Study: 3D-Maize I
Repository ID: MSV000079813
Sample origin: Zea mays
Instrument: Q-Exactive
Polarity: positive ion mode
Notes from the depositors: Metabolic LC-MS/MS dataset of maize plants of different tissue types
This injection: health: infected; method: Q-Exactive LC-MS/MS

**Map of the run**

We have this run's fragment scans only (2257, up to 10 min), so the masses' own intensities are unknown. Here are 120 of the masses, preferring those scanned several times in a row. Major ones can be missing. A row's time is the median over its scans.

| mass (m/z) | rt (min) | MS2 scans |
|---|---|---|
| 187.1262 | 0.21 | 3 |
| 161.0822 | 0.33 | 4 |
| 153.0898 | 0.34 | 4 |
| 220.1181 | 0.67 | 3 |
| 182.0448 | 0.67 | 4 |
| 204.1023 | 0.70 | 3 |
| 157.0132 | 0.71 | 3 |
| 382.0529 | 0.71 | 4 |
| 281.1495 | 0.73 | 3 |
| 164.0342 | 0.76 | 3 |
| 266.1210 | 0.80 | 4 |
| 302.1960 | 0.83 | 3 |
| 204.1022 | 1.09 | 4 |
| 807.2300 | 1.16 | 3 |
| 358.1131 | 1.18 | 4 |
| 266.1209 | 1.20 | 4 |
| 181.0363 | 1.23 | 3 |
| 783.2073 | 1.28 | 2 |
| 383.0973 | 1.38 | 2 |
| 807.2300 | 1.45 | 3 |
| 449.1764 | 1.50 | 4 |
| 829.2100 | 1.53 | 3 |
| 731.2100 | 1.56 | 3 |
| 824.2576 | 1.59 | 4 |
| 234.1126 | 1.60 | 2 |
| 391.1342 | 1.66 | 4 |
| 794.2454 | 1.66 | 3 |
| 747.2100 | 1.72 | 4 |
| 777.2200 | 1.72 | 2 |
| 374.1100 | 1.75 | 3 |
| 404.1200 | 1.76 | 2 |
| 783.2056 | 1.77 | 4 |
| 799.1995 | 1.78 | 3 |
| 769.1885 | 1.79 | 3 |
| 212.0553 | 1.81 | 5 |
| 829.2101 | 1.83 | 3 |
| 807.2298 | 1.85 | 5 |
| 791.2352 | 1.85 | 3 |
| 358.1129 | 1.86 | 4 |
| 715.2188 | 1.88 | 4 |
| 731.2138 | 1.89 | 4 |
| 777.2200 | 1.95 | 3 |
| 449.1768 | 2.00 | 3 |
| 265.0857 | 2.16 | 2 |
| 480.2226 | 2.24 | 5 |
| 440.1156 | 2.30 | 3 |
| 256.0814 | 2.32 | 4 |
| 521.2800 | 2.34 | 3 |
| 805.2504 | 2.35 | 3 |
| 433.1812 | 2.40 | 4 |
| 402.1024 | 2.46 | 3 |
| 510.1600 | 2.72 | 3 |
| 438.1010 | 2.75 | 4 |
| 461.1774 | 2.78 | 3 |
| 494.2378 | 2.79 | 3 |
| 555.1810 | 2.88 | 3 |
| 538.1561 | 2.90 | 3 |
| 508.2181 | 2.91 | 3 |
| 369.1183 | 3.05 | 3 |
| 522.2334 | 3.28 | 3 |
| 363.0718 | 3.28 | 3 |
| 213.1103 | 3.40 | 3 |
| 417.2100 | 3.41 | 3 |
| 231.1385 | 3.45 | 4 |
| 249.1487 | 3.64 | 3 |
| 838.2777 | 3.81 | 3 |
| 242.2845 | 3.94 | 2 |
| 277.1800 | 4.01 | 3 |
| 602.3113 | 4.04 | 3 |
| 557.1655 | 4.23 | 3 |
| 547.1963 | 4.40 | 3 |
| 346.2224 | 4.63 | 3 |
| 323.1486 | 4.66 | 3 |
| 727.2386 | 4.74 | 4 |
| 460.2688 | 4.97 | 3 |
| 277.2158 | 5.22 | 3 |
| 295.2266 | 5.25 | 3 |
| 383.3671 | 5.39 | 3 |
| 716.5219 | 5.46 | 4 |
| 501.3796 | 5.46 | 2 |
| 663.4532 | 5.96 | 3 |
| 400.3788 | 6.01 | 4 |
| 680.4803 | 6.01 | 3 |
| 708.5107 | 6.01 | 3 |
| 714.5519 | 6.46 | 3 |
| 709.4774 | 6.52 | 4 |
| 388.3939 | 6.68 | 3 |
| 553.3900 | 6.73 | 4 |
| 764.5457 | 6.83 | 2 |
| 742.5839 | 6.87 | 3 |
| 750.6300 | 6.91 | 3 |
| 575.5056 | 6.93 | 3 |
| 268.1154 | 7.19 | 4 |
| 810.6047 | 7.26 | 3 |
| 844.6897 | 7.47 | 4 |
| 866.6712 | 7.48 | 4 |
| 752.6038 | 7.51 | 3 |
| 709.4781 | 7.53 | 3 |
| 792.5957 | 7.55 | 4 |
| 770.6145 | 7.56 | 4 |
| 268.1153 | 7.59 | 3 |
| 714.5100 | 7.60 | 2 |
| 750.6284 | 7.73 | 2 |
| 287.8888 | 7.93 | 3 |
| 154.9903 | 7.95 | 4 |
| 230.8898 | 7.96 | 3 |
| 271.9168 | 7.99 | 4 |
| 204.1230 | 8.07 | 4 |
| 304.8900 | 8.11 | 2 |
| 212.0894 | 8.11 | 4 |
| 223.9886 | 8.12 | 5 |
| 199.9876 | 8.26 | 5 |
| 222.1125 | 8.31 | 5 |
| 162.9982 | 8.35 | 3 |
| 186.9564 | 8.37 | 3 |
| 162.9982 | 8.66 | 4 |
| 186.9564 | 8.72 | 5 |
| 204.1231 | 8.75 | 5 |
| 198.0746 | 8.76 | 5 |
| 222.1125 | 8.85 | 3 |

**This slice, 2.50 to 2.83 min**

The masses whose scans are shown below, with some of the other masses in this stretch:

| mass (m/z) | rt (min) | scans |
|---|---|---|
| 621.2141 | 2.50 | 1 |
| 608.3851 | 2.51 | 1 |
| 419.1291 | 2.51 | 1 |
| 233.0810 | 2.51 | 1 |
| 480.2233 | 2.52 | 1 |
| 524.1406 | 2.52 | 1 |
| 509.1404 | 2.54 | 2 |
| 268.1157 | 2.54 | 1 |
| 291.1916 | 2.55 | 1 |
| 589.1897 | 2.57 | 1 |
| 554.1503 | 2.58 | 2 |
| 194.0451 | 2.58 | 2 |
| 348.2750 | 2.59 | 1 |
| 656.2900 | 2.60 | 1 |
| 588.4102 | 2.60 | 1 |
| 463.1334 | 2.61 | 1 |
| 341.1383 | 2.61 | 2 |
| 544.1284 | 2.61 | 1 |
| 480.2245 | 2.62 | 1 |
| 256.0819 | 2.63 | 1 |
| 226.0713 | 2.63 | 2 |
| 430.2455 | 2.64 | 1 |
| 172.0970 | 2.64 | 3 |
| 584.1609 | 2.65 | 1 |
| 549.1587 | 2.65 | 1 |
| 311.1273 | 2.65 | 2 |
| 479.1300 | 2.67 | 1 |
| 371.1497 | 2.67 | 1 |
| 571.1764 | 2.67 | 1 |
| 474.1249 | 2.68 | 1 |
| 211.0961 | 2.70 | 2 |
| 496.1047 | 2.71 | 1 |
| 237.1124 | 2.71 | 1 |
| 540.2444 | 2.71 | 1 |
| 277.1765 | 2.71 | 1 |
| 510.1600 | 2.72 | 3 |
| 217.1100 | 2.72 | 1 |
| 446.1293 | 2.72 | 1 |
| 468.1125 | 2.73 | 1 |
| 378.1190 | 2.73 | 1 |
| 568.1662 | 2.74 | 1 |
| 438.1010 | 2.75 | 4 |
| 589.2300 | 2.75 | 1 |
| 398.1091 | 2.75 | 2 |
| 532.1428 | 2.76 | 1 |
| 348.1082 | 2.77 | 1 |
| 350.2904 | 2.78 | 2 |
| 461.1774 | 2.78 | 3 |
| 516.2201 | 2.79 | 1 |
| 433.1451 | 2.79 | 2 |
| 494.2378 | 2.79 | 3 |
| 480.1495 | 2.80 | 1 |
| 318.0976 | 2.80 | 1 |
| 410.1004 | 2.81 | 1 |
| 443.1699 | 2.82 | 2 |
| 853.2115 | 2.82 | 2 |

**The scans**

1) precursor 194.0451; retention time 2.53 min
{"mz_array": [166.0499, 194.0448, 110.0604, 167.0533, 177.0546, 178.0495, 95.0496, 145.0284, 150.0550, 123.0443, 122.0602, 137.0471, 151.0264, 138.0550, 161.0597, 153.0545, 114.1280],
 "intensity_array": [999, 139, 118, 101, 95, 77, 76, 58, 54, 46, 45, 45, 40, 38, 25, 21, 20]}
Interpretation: The ion is C9H8NO4+.
Annotated peaks: 194.0448 = precursor | 166.0499 = C8H8NO3+ (loss of CO) | 150.0550 = C8H8NO2+ (loss of CO2) | 123.0443 = C7H7O2+ (loss of C2HNO2) | 122.0602 = C7H8NO+ (loss of C2O3) | 110.0604 = C6H8NO+ (loss of C3O3) | 95.0496 = C6H7O+ (loss of C3HNO3)

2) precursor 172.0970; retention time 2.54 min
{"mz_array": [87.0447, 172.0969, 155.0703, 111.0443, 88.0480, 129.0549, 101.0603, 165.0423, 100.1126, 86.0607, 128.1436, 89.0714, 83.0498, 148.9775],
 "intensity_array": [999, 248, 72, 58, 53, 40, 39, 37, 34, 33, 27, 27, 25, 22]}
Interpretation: The ion is C8H14NO3+.
Annotated peaks: 172.0969 = precursor | 155.0703 = C8H11O3+ (loss of NH3) | 129.0549 = C6H9O3+ (loss of C2H5N) | 111.0443 = C6H7O2+ (loss of C2H7NO) | 87.0447 = C4H7O2+ (loss of C4H7NO)

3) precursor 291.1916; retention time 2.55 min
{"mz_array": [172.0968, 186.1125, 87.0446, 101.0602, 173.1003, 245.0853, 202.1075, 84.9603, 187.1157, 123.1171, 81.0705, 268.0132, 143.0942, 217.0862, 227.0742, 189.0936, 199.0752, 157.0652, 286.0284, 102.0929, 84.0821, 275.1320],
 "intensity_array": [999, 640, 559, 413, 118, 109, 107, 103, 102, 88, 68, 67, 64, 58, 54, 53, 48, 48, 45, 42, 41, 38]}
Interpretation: Tentative formulas, best first: C13H27N2O5+, score 0.58. Top candidate: [M+H]+ of C13H26N2O5. If C13H27N2O5+: fragment formulas: 202.1075 C9H16NO4+, 186.1125 C9H16NO3+, 172.0968 C8H14NO3+, 157.0652 C11H9O+, 123.1171 C9H15+, 101.0602 C5H9O2+, 87.0446 C4H7O2+, 81.0705 C6H9+.

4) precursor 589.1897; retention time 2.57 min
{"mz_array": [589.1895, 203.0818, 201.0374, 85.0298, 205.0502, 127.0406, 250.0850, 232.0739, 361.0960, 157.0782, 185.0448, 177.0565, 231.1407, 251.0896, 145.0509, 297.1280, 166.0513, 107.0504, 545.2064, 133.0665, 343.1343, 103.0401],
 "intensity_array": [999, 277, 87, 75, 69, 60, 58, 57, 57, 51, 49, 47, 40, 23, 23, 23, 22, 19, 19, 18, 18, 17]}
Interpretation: The ion is C27H34NaO13+. A better scan would help confirm this.

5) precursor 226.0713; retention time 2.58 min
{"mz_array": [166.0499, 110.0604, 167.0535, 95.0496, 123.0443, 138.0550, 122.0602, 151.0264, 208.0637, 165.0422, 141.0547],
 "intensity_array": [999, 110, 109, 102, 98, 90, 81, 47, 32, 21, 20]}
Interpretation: Tentatively HDMBOA, COc1ccc2c(c1)OC(O)C(=O)N2OC (C10H11NO5, [M+H]+).
Candidates for C10H11NO5 [M+H]+, with the chance of each: 0.66 HDMBOA, COc1ccc2c(c1)OC(O)C(=O)N2OC | 0.04 4-hydroxy-2,7-dimethoxy-1,4-benzoxazin-3-one, COc1ccc2c(c1)OC(OC)C(=O)N2O | 0.03 COC(=O)C(=O)Nc1cc(OC)ccc1O (in silico) | 0.27 other
Annotated peaks: 166.0499 = C8H8NO3+ (loss of C2H4O2) | 138.0550 = C7H8NO2+ (loss of C3H4O3) | 123.0443 = C7H7O2+ | 122.0602 = C7H8NO+ | 110.0604 = C6H8NO+ | 95.0496 = C6H7O+

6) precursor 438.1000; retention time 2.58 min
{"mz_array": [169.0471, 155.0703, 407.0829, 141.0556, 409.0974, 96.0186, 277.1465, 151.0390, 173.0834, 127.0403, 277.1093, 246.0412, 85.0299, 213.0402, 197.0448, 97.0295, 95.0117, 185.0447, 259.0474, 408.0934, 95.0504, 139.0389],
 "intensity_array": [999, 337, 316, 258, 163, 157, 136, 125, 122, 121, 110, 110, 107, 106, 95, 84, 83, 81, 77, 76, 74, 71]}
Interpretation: C17H21NNaO11+; most likely C17H21NO11 as [M+Na]+. No structure assigned. This ion alone may not settle the call.
Annotated peaks: 409.0974 = C16H20NNaO10+• | 407.0829 = C16H18NNaO10+• | 213.0402 = C9H9O6+ | 197.0448 = C9H9O5+ | 185.0447 = C8H9O5+ | 173.0834 = C11H11NO+• | 169.0471 = C6H10NaO4+ | 155.0703 = C8H11O3+ | 151.0390 = C8H7O3+ | 141.0556 = C7H9O3+ | 139.0389 = C7H7O3+ | 127.0403 = C7H6NNa+• | 97.0295 = C5H5O2+

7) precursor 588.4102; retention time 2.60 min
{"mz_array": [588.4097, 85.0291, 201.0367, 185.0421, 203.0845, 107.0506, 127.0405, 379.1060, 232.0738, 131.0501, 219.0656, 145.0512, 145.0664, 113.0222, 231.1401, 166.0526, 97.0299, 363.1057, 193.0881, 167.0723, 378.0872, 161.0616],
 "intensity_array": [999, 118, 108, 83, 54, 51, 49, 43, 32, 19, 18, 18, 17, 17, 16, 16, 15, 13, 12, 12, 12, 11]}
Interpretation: C30H55N5NaO5+; most likely C30H55N5O5 as [M+Na]+. No structure assigned. This ion alone may not settle the call.
Annotated peaks: 588.4097 = precursor | 219.0656 = C12H11O4+ | 193.0881 = C14H11N+• | 185.0421 = C6H10NaO5+ | 166.0526 = C11H6N2+• | 145.0512 = C7H5N4+ | 131.0501 = C9H7O+ | 127.0405 = C7H6NNa+• | 113.0222 = C3H3N3O2+• | 85.0291 = C4H5O2+

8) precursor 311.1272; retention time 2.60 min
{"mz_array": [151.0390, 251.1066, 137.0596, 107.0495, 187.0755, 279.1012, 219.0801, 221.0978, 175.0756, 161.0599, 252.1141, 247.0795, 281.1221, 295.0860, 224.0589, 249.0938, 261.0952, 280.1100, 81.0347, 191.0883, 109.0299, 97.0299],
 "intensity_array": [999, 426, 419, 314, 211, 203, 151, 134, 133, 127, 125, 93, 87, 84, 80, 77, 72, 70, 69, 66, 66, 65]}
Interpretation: The ion is C19H19O4+. A better scan would help confirm this.
Annotated peaks: 279.1012 = C18H15O3+ (loss of CH4O) | 252.1141 = C17H16O2+• | 251.1066 = C17H15O2+ (loss of C2H4O2) | 219.0801 = C16H11O+ (loss of C3H8O3) | 187.0755 = C12H11O2+ | 175.0756 = C11H11O2+ | 161.0599 = C10H9O2+ | 151.0390 = C8H7O3+ | 137.0596 = C8H9O2+ | 107.0495 = C7H7O+

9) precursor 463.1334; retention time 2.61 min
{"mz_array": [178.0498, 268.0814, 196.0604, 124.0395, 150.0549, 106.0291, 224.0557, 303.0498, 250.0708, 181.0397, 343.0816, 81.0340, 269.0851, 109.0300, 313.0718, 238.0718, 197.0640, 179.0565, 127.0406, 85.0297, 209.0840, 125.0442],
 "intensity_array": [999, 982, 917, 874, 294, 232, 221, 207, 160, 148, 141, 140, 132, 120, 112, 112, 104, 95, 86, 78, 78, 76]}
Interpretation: Fragments with one fitting formula: 124.0395 C6H6NO2+, 81.0340 C5H5O+.

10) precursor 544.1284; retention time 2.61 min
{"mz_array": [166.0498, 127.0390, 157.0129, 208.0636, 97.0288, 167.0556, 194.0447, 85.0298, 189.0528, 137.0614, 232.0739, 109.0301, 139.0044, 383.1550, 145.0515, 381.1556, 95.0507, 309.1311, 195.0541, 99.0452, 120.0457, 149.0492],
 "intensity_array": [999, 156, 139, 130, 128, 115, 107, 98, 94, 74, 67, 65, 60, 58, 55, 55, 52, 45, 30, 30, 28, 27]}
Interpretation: Fragments with one fitting formula: 145.0515 C7H5N4+, 127.0390 C6H7O3+, 97.0288 C5H5O2+.

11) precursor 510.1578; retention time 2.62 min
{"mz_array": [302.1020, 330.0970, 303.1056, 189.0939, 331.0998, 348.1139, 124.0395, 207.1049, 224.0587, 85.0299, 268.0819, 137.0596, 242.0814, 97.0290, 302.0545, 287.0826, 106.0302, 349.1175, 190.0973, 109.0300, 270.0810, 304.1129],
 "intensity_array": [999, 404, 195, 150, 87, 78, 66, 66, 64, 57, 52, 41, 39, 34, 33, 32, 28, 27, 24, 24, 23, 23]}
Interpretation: Tentative composition C23H28NO12+.
Annotated peaks: 330.0970 = C17H16NO6+ | 302.1020 = C16H16NO5+ | 268.0819 = C12H14NO6+ | 137.0596 = C8H9O2+ | 124.0395 = C6H6NO2+

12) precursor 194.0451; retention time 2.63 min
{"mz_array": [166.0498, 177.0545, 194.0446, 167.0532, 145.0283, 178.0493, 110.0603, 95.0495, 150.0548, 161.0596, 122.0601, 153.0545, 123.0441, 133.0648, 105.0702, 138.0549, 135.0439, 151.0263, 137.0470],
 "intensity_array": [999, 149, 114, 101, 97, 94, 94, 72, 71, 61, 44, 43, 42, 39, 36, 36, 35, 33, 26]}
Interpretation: The ion is C9H8NO4+.
Annotated peaks: 194.0446 = precursor | 166.0498 = C8H8NO3+ (loss of CO) | 150.0548 = C8H8NO2+ (loss of CO2) | 123.0441 = C7H7O2+ (loss of C2HNO2) | 122.0601 = C7H8NO+ (loss of C2O3) | 110.0603 = C6H8NO+ (loss of C3O3) | 95.0495 = C6H7O+ (loss of C3HNO3)

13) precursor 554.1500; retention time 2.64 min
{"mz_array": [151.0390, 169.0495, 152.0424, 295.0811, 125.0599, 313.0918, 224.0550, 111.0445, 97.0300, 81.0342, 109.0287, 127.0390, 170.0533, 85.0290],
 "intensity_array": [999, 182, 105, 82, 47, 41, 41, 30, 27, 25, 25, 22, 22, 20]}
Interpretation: Tentative composition C24H28NO14+.
Annotated peaks: 313.0918 = C14H17O8+ | 295.0811 = C14H15O7+ | 224.0550 = C10H10NO5+ | 169.0495 = C8H9O4+ | 151.0390 = C8H7O3+ | 125.0599 = C7H9O2+

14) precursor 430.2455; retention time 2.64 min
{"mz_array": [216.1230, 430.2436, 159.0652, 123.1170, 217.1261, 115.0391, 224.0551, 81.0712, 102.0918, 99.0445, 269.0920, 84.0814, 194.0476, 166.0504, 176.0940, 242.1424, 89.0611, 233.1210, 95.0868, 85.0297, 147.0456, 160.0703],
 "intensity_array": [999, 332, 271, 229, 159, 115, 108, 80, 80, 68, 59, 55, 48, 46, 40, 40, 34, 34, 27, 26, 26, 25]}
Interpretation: Likely COC(=O)CCC(=O)OCCN1C(C)(C)CC(OC(=O)CCC(=O)OC)CC1(C)C (C21H35NO8, [M+H]+).
Candidates for C21H35NO8 [M+H]+, with the chance of each: 0.77 COC(=O)CCC(=O)OCCN1C(C)(C)CC(OC(=O)CCC(=O)OC)CC1(C)C | 0.23 other
Annotated peaks: 430.2436 = precursor | 224.0551 = C10H10NO5+ | 216.1230 = C10H18NO4+ | 166.0504 = C8H8NO3+ | 159.0652 = C7H11O4+ | 123.1170 = C9H15+ | 115.0391 = C5H7O3+ | 102.0918 = C5H12NO+ | 99.0445 = C5H7O2+ | 84.0814 = C5H10N+ tetrahydropyridinium (piperidine type)

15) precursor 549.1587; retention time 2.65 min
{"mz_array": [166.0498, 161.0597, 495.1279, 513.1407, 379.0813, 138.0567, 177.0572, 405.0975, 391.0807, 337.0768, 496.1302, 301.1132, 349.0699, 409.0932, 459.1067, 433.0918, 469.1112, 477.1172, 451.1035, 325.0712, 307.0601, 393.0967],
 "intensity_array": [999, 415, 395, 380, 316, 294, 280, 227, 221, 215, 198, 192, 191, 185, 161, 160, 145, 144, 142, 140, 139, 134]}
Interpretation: C26H29O13+; most likely C26H28O13 as [M+H]+. No structure assigned. Much of the strong signal is not assigned to this ion.

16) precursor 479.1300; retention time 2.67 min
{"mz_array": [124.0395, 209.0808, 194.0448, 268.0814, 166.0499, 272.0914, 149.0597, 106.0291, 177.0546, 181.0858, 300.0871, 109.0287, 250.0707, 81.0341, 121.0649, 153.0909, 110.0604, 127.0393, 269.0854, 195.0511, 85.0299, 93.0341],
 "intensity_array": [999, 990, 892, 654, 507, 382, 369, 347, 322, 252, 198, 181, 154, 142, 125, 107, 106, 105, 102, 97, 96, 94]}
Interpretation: Tentative formulas, best first: C21H23N2O11+, score 0.75. Top candidate: [M+H]+ of C21H22N2O11. If C21H23N2O11+: assigned product ions: 300.0871 C16H14NO5+, 272.0914 C15H14NO4+, 268.0814 C12H14NO6+, 250.0707 C12H12NO5+, 209.0808 C11H13O4+, 194.0448 C9H8NO4+, 181.0858 C10H13O3+, 177.0546 C10H9O3+, 166.0499 C8H8NO3+, 153.0909 C9H13O2+, 149.0597 C9H9O2+, 127.0393 C6H7O3+, 124.0395 C6H6NO2+, 121.0649 C8H9O+, 110.0604 C6H8NO+, 109.0287 C6H5O2+, 106.0291 C6H4NO+, 93.0341 C6H5O+, 81.0341 C5H5O+.

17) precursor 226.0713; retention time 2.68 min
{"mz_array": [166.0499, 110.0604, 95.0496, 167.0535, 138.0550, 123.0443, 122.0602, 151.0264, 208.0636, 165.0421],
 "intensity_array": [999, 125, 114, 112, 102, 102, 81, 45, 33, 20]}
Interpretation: Tentatively HDMBOA, COc1ccc2c(c1)OC(O)C(=O)N2OC (C10H11NO5, [M+H]+).
Candidates for C10H11NO5 [M+H]+, with the chance of each: 0.66 HDMBOA, COc1ccc2c(c1)OC(O)C(=O)N2OC | 0.04 4-hydroxy-2,7-dimethoxy-1,4-benzoxazin-3-one, COc1ccc2c(c1)OC(OC)C(=O)N2O | 0.03 COC(=O)C(=O)Nc1cc(OC)ccc1O (in silico) | 0.27 other
Annotated peaks: 166.0499 = C8H8NO3+ (loss of C2H4O2) | 138.0550 = C7H8NO2+ (loss of C3H4O3) | 123.0443 = C7H7O2+ | 122.0602 = C7H8NO+ | 110.0604 = C6H8NO+ | 95.0496 = C6H7O+

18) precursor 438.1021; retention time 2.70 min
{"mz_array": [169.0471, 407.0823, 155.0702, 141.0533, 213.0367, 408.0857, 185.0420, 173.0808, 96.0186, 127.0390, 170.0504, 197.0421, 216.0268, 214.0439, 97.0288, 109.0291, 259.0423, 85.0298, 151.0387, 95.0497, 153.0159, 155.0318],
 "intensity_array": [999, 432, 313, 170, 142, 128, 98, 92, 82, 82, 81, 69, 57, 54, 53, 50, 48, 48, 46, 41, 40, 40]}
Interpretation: Fragments with one fitting formula: 127.0390 C6H7O3+, 109.0291 C6H5O2+, 97.0288 C5H5O2+.

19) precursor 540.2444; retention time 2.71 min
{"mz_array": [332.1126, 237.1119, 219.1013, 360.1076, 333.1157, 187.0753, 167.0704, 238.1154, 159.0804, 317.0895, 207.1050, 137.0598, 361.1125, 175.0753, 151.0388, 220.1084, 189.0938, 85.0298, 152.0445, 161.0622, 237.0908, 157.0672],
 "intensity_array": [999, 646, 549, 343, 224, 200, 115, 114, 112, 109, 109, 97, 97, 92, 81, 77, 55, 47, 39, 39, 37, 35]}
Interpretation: The ion is C26H38NO11+. A better scan would help confirm this.
Annotated peaks: 332.1126 = C17H18NO6+ | 317.0895 = C16H15NO6+• | 237.1119 = C13H17O4+ | 219.1013 = C13H15O3+ | 207.1050 = C15H13N+• | 187.0753 = C12H11O2+ | 175.0753 = C11H11O2+ | 167.0704 = C9H11O3+ | 159.0804 = C11H11O+ | 151.0388 = C8H7O3+ | 137.0598 = C8H9O2+

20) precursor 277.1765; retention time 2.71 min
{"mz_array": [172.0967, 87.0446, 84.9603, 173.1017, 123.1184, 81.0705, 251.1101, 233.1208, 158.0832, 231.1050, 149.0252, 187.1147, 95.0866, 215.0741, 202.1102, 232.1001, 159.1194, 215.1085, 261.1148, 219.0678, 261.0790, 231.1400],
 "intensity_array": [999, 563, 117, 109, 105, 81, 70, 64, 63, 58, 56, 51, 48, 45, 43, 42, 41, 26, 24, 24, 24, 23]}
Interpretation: Tentative composition C12H25N2O5+. A better scan would help confirm this.
Annotated peaks: 172.0967 = C8H14NO3+ | 95.0866 = C7H11+ | 87.0446 = C4H7O2+ | 81.0705 = C6H9+

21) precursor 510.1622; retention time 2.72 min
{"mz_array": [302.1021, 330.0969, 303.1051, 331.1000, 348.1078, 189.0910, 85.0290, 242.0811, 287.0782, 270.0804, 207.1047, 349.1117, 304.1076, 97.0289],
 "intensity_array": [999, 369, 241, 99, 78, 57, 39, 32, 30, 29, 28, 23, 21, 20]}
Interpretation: C23H28NO12+; most likely C23H27NO12 as [M+H]+. No structure assigned.
Annotated peaks: 348.1078 = C17H18NO7+ | 330.0969 = C17H16NO6+ | 302.1021 = C16H16NO5+ | 189.0910 = C12H13O2+

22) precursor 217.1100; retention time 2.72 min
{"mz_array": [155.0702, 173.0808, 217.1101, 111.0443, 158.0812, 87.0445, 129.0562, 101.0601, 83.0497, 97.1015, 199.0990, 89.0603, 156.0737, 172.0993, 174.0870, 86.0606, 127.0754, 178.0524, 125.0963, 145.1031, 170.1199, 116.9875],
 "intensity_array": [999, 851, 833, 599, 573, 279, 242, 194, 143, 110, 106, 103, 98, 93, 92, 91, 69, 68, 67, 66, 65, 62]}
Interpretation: Losses from the precursor: H2O to 199.0990. Fragments with one fitting formula: 125.0963 C8H13O+, 97.1015 C7H13+, 86.0606 C4H8NO+, 83.0497 C5H7O+.

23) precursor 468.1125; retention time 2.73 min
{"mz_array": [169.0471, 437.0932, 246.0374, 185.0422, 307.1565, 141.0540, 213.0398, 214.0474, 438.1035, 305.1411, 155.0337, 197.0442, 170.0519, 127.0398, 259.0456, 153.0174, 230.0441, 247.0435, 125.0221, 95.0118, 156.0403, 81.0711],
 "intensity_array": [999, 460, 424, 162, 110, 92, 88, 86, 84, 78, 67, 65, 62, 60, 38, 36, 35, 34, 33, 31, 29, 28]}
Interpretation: C18H23NNaO12+; most likely C18H23NO12 as [M+Na]+. No structure assigned. This ion alone may not settle the call.
Annotated peaks: 437.0932 = C17H20NNaO11+• | 246.0374 = C10H9NNaO5+ | 214.0474 = C10H9NNaO3+ | 213.0398 = C9H9O6+ | 197.0442 = C9H9O5+ | 185.0422 = C6H10NaO5+ | 169.0471 = C6H10NaO4+ | 155.0337 = C7H7O4+ | 141.0540 = C7H9O3+ | 127.0398 = C6H7O3+

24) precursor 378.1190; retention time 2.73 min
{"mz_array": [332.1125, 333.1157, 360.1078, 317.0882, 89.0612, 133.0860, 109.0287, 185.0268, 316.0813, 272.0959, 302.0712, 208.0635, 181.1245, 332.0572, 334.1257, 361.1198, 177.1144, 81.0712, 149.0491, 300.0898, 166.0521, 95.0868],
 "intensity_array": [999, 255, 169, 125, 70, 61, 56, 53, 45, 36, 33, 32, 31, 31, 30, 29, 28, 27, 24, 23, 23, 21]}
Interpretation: Tentative formulas, best first: C18H19F2N3O2P+, score 0.51. Top candidate: [M+H]+ of C18H18F2N3O2P. Fragments with one fitting formula: 109.0287 C6H5O2+.

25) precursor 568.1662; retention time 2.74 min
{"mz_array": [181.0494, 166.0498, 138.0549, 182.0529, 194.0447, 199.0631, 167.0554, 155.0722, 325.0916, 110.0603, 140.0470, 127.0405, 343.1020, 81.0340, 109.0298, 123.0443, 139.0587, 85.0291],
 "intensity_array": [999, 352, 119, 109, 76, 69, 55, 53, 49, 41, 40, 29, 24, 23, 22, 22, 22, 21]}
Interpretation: Tentative composition C25H30NO14+.
Annotated peaks: 325.0916 = C15H17O8+ | 194.0447 = C9H8NO4+ | 181.0494 = C9H9O4+ | 166.0498 = C8H8NO3+ | 138.0549 = C7H8NO2+ | 110.0603 = C6H8NO+

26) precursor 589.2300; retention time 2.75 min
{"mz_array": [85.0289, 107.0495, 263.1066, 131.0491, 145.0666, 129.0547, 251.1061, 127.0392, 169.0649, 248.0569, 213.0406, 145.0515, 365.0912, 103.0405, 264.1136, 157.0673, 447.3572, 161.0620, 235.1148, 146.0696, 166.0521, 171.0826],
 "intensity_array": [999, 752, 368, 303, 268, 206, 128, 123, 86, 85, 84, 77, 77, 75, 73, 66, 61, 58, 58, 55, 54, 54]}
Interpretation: Fragments with one fitting formula: 129.0547 C6H9O3+, 127.0392 C6H7O3+, 107.0495 C7H7O+, 85.0289 C4H5O2+.

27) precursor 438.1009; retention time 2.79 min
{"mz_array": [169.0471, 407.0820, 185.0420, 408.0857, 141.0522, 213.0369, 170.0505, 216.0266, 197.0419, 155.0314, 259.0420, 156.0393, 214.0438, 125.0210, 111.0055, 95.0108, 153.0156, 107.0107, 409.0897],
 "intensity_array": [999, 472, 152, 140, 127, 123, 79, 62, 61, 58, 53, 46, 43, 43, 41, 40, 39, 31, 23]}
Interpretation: C17H21NNaO11+; most likely C17H21NO11 as [M+Na]+. No structure assigned. This ion alone may not settle the call.
Annotated peaks: 407.0820 = C16H18NNaO10+• | 259.0420 = C8H12NaO8+ | 216.0266 = C9H7NNaO4+ | 213.0369 = C7H10NaO6+ | 197.0419 = C7H10NaO5+ | 185.0420 = C6H10NaO5+ | 169.0471 = C6H10NaO4+ | 155.0314 = C5H8NaO4+ | 141.0522 = C5H10NaO3+ | 125.0210 = C4H6NaO3+ | 111.0055 = C3H4NaO3+

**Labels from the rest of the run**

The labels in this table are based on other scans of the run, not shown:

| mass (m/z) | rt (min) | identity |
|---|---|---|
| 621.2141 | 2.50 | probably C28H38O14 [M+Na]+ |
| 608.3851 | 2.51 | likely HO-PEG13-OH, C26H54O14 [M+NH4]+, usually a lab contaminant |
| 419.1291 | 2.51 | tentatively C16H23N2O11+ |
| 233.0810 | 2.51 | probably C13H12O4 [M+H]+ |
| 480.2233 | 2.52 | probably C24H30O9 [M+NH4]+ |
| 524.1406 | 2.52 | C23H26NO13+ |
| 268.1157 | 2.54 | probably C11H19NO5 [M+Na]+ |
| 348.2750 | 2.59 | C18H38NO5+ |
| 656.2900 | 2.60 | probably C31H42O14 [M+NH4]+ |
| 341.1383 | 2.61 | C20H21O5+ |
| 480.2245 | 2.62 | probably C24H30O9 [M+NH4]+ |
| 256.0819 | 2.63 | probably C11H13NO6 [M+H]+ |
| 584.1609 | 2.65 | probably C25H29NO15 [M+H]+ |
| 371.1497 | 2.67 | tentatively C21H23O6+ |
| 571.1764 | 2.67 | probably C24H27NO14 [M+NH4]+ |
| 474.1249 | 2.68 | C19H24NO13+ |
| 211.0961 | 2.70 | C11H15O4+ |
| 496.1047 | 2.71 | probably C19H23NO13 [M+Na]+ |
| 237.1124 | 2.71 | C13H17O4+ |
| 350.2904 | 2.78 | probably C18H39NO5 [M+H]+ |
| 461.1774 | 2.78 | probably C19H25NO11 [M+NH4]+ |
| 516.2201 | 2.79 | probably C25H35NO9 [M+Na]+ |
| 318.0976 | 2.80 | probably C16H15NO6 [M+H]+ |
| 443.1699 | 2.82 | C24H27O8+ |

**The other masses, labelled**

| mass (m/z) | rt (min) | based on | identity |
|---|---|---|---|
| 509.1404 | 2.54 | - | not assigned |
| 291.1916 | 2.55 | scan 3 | not assigned |
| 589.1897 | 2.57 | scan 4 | probably C27H34NaO13+ |
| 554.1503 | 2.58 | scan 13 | tentatively C24H28NO14+ |
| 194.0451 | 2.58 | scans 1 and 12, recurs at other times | C9H8NO4+ (perhaps background, or a peak's tail) |
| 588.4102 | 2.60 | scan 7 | probably C30H55N5O5 [M+Na]+ |
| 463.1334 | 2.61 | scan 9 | not assigned |
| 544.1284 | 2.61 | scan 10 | not assigned |
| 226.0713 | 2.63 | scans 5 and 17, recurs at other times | tentatively HDMBOA, C10H11NO5 [M+H]+ (perhaps background, or a peak's tail) |
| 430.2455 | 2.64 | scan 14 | likely COC(=O)CCC(=O)OCCN1C(C)(C)CC(OC(=O)CCC(=O)OC)CC1(C)C, C21H35NO8 [M+H]+, usually a lab contaminant |
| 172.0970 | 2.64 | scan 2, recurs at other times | C8H14NO3+ (perhaps background, or a peak's tail) |
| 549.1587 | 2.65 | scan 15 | probably C26H28O13 [M+H]+ (the spectrum may be mixed) |
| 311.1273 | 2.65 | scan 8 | probably C19H19O4+ |
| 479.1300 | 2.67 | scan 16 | not assigned |
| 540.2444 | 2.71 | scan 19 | probably C26H38NO11+ |
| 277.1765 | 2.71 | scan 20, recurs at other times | tentatively C12H25N2O5+ (perhaps background, or a peak's tail) |
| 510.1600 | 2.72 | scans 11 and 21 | probably C23H27NO12 [M+H]+ |
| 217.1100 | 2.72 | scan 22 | not assigned |
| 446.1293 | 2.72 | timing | probably [M+H]+ of the molecule that gives 468.1125 (C18H23NO12) |
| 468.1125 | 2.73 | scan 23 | probably C18H23NO12 [M+Na]+ |
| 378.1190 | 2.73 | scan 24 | not assigned |
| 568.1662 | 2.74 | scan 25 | tentatively C25H30NO14+ |
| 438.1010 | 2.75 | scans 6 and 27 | probably C17H21NO11 [M+Na]+ |
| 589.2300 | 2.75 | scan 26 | not assigned |
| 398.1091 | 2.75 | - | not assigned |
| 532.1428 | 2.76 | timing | probably [M+Na]+ of the molecule that gives 510.1600 (C23H27NO12) |
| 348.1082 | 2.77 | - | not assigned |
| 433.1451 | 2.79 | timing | probably [M+NH4]+ of the molecule that gives 438.1010 (C17H21NO11) |
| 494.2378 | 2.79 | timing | probably [M+H]+ of the molecule that gives 516.2201 (C25H35NO9) |
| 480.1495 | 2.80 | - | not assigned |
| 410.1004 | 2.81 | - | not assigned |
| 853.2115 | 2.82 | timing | probably [2M+Na]+ of the molecule that gives 438.1010 (C17H21NO11) |

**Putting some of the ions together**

- At 2.72 min, 2 masses probably come from one molecule, C23H27NO12: 510.1600 [M+H]+ and 532.1428 [M+Na]+.
- At 2.73 min, 2 masses probably come from one molecule, C18H23NO12: 468.1125 [M+Na]+ and 446.1293 [M+H]+.
- At 2.75 min, 3 masses probably come from one molecule, C17H21NO11: 438.1010 [M+Na]+, 433.1451 [M+NH4]+ and 853.2115 [2M+Na]+.
- At 2.79 min, 2 masses probably come from one molecule, C25H35NO9: 516.2201 [M+Na]+ and 494.2378 [M+H]+.